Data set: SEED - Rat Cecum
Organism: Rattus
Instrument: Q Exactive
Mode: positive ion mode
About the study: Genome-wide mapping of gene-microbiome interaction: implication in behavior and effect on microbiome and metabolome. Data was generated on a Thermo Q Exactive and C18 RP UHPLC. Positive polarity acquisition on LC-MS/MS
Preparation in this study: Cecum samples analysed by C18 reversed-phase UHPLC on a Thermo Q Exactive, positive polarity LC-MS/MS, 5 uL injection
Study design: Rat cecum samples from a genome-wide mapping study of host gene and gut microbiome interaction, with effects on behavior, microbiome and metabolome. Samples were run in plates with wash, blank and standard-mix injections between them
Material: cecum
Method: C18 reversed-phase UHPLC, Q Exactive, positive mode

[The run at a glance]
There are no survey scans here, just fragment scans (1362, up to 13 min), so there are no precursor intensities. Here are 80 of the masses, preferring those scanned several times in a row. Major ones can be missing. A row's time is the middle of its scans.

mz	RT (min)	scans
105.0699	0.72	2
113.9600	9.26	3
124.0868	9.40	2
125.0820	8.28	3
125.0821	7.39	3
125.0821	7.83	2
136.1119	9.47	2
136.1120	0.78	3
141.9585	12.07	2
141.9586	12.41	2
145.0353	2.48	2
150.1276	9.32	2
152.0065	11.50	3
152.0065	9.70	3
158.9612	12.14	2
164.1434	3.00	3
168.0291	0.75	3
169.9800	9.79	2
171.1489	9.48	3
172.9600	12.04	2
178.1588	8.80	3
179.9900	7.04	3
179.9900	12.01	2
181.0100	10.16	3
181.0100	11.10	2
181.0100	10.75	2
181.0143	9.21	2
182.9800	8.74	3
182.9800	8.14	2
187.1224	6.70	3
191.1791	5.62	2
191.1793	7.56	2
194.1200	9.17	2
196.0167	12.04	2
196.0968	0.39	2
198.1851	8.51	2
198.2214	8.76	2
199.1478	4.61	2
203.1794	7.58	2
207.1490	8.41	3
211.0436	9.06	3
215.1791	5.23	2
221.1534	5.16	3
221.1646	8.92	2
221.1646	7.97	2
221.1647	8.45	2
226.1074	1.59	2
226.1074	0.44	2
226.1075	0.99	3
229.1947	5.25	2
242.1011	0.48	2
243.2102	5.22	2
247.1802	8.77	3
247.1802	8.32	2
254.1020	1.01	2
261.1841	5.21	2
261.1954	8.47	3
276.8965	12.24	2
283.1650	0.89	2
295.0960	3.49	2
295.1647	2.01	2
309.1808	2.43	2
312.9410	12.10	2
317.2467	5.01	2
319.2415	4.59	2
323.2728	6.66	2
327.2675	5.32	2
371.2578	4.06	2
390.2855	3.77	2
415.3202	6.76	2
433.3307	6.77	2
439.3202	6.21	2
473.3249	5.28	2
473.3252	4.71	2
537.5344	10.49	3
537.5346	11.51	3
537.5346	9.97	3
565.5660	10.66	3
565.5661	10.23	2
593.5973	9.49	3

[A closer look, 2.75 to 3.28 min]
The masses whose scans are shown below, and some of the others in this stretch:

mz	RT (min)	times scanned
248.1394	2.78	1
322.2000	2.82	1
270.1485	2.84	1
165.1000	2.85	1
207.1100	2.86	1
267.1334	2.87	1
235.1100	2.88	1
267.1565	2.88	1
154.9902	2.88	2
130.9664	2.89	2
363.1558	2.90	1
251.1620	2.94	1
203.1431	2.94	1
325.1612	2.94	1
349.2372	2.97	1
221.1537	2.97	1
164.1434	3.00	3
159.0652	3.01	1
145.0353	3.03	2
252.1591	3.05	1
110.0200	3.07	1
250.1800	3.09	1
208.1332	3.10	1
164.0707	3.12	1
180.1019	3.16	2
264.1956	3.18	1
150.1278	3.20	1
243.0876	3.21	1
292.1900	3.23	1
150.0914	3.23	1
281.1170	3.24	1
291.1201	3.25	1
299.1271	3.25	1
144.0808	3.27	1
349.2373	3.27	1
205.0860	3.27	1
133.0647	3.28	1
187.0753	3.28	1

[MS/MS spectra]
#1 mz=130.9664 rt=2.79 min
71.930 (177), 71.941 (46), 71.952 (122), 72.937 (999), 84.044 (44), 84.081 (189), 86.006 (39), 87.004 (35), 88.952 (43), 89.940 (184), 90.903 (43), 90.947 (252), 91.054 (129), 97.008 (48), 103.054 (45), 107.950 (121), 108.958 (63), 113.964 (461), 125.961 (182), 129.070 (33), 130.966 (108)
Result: Reads as inorganic or metal-containing ion. Confidence 0.80.

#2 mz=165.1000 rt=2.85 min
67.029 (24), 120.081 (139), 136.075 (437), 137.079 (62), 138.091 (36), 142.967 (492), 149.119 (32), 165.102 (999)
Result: Likely formula C9H12N2O ([M+H]+, ion C9H13N2O+). Confidence 0.72.
Peaks:
- 165.102: precursor
- 138.091: C8H12NO+ loss of HCN
- 136.075: C8H10NO+ loss of CH3N
- 120.081: C8H10N+ loss of CH3NO
- 67.029: C3H3N2+ loss of C6H10O

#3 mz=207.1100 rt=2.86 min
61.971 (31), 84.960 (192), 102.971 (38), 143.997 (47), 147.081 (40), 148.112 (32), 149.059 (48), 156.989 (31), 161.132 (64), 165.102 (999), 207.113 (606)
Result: Likely formula C11H14N2O2 ([M+H]+, ion C11H15N2O2+). Confidence 0.85.
Peaks:
- 207.113: precursor
- 165.102: C9H13N2O+ loss of C2H2O
- 149.059: C9H9O2+ loss of C2H6N2

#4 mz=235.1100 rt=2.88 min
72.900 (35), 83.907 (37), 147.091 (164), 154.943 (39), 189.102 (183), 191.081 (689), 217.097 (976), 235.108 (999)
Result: Likely formula C12H14N2O3 ([M+H]+, ion C12H15N2O3+). Confidence 0.86.
Peaks:
- 235.108: precursor
- 217.097: C12H13N2O2+ loss of H2O
- 191.081: C10H11N2O2+ loss of C2H4O
- 189.102: C11H13N2O+ loss of CH2O2
- 147.091: C9H11N2+ loss of C3H4O3

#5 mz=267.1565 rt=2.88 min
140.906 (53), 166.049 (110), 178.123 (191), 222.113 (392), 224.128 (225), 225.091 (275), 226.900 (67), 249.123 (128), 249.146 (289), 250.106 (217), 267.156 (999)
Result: Tentative composition C13H24NaO4+. Much of the strong signal is not assigned to this ion.

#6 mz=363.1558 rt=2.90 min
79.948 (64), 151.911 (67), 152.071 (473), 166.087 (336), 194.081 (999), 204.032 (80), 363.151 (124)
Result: Tentative composition C18H23N2O6+. Confidence 0.50.
Peaks:
- 363.151: precursor
- 194.081: C10H12NO3+
- 166.087: C9H12NO2+
- 152.071: C8H10NO2+

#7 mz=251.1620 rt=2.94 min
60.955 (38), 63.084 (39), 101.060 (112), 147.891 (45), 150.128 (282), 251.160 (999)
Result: Small ions: 101.060 C5H9O2+.

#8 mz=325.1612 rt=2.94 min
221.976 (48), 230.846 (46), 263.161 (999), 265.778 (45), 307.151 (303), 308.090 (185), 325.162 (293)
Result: Likely formula C15H26O6 ([M+Na]+, ion C15H26NaO6+). Confidence 0.82.
Peaks:
- 325.162: precursor
- 307.151: C15H24NaO5+ loss of H2O
- 263.161: C14H24NaO3+ loss of CH2O3

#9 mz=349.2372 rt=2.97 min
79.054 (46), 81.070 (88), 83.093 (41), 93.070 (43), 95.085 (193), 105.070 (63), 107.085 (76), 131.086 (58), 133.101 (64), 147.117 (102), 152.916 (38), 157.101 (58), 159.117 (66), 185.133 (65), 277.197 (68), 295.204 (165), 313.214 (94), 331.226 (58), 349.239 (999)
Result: Tentatively Alfadolone, CC12CC(=O)C3C(CCC4CC(O)CCC43C)C1CCC2C(=O)CO (C21H32O4, [M+H]+). Confidence 0.53.
Structure candidates for C21H32O4 [M+H]+, most likely first:
- Alfadolone, CC12CC(=O)C3C(CCC4CC(O)CCC43C)C1CCC2C(=O)CO (0.53)
- CC(=O)C1(O)CCC2C3CCC4CC(O)CCC4(C)C3C(=O)CC21C (0.08)
- not listed (0.39)
Peaks:
- 349.239: precursor
- 331.226: C21H31O3+ loss of H2O
- 185.133: C14H17+
- 159.117: C12H15+
- 157.101: C12H13+
- 147.117: C11H15+
- 133.101: C10H13+
- 131.086: C10H11+
- 107.085: C8H11+
- 105.070: C8H9+
- 95.085: C7H11+
- 93.070: C7H9+
- 81.070: C6H9+
- 79.054: C6H7+

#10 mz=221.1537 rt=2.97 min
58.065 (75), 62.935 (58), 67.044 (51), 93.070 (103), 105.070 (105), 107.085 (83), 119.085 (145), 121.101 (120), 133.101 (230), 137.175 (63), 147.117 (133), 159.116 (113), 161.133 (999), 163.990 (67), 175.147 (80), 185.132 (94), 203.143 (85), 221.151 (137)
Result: Likely formula C14H20O2 ([M+H]+, ion C14H21O2+). Confidence 0.81.
Peaks:
- 221.151: precursor
- 203.143: C14H19O+ loss of H2O
- 185.132: C14H17+ loss of 2 H2O
- 175.147: C13H19+ loss of CH2O2
- 161.133: C12H17+ loss of C2H4O2
- 159.116: C12H15+ loss of C2H6O2
- 147.117: C11H15+ loss of C3H6O2
- 133.101: C10H13+ loss of C4H8O2
- 121.101: C9H13+
- 119.085: C9H11+
- 107.085: C8H11+
- 105.070: C8H9+
- 93.070: C7H9+

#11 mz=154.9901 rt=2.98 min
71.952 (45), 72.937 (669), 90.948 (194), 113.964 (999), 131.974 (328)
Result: Reads as inorganic or metal-containing ion. Confidence 0.80.

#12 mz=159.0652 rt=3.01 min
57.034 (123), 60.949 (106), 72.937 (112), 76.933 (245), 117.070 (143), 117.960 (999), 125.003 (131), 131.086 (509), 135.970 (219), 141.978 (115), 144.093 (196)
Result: Tentative composition C7H11O4+. This scan alone may not settle the call.

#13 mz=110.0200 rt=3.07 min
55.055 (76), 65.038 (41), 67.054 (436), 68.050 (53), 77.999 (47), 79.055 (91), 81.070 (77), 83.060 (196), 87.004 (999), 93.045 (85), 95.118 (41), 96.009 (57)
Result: Reads as inorganic or metal-containing ion. This scan alone may not settle the call. Confidence 0.90.

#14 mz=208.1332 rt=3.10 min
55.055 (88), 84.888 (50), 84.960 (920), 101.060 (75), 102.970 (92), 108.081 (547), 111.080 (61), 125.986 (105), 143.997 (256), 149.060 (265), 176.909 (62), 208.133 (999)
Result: Ion formula C12H18NO2+; adduct and structure open. This scan alone may not settle the call.

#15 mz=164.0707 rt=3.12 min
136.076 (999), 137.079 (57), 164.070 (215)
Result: Tentative composition C9H10NO2+. This scan alone may not settle the call. Confidence 0.79.
Structure candidates for C9H11NO3 [M+H-H2O]+, most likely first:
- Tyrosine, NC(Cc1ccc(O)cc1)C(=O)O (0.22)
- not listed (0.78)
Peaks:
- 164.070: precursor
- 136.076: C8H10NO+ loss of CO

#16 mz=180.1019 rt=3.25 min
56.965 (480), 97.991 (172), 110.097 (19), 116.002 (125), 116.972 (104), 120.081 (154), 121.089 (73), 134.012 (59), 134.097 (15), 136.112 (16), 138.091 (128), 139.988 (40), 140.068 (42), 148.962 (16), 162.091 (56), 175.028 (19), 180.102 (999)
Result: Ion formula C10H14NO2+; adduct and structure open.

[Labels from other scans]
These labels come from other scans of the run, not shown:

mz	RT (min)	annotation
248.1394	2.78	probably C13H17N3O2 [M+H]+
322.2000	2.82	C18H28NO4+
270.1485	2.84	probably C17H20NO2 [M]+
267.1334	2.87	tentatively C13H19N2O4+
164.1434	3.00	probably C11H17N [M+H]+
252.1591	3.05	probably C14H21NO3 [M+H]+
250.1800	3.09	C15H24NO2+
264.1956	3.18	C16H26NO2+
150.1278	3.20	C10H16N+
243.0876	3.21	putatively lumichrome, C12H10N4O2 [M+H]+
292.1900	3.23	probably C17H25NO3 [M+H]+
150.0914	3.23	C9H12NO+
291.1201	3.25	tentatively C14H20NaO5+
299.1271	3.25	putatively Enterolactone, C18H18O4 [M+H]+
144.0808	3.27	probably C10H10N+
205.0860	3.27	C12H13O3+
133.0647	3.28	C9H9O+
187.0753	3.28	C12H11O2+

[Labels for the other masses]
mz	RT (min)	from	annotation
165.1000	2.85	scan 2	probably C9H12N2O [M+H]+
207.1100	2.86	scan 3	probably C11H14N2O2 [M+H]+
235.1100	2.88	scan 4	probably C12H14N2O3 [M+H]+
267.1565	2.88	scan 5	tentatively C13H24NaO4+ (the spectrum may be mixed)
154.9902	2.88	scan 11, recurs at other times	probably an inorganic or metal-containing ion (perhaps background, or a peak's tail)
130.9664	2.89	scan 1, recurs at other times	probably an inorganic or metal-containing ion (perhaps background, or a peak's tail)
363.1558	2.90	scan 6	tentatively C18H23N2O6+
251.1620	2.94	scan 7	not assigned
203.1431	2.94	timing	probably [M+H-H2O]+ of the molecule that gives 221.1537 (C14H20O2)
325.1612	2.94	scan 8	probably C15H26O6 [M+Na]+
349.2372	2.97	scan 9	tentatively Alfadolone, C21H32O4 [M+H]+
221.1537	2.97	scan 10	probably C14H20O2 [M+H]+
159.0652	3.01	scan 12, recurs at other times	tentatively C7H11O4+ (perhaps background, or a peak's tail)
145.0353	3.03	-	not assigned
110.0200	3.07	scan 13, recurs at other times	probably an inorganic or metal-containing ion (perhaps background, or a peak's tail)
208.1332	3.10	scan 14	probably C12H18NO2+
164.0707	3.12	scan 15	tentatively C9H10NO2+
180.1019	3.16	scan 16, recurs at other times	probably C10H14NO2+ (perhaps background, or a peak's tail)
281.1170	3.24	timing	probably [M+H-H2O]+ of the molecule that gives 299.1271 (putatively Enterolactone)
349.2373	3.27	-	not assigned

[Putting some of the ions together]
- At 2.97 min, 2 masses probably come from one molecule, C14H20O2: 221.1537 [M+H]+ and 203.1431 [M+H-H2O]+.
- At 3.25 min, 2 masses probably come from one molecule, putatively Enterolactone (C18H18O4): 299.1271 [M+H]+ and 281.1170 [M+H-H2O]+.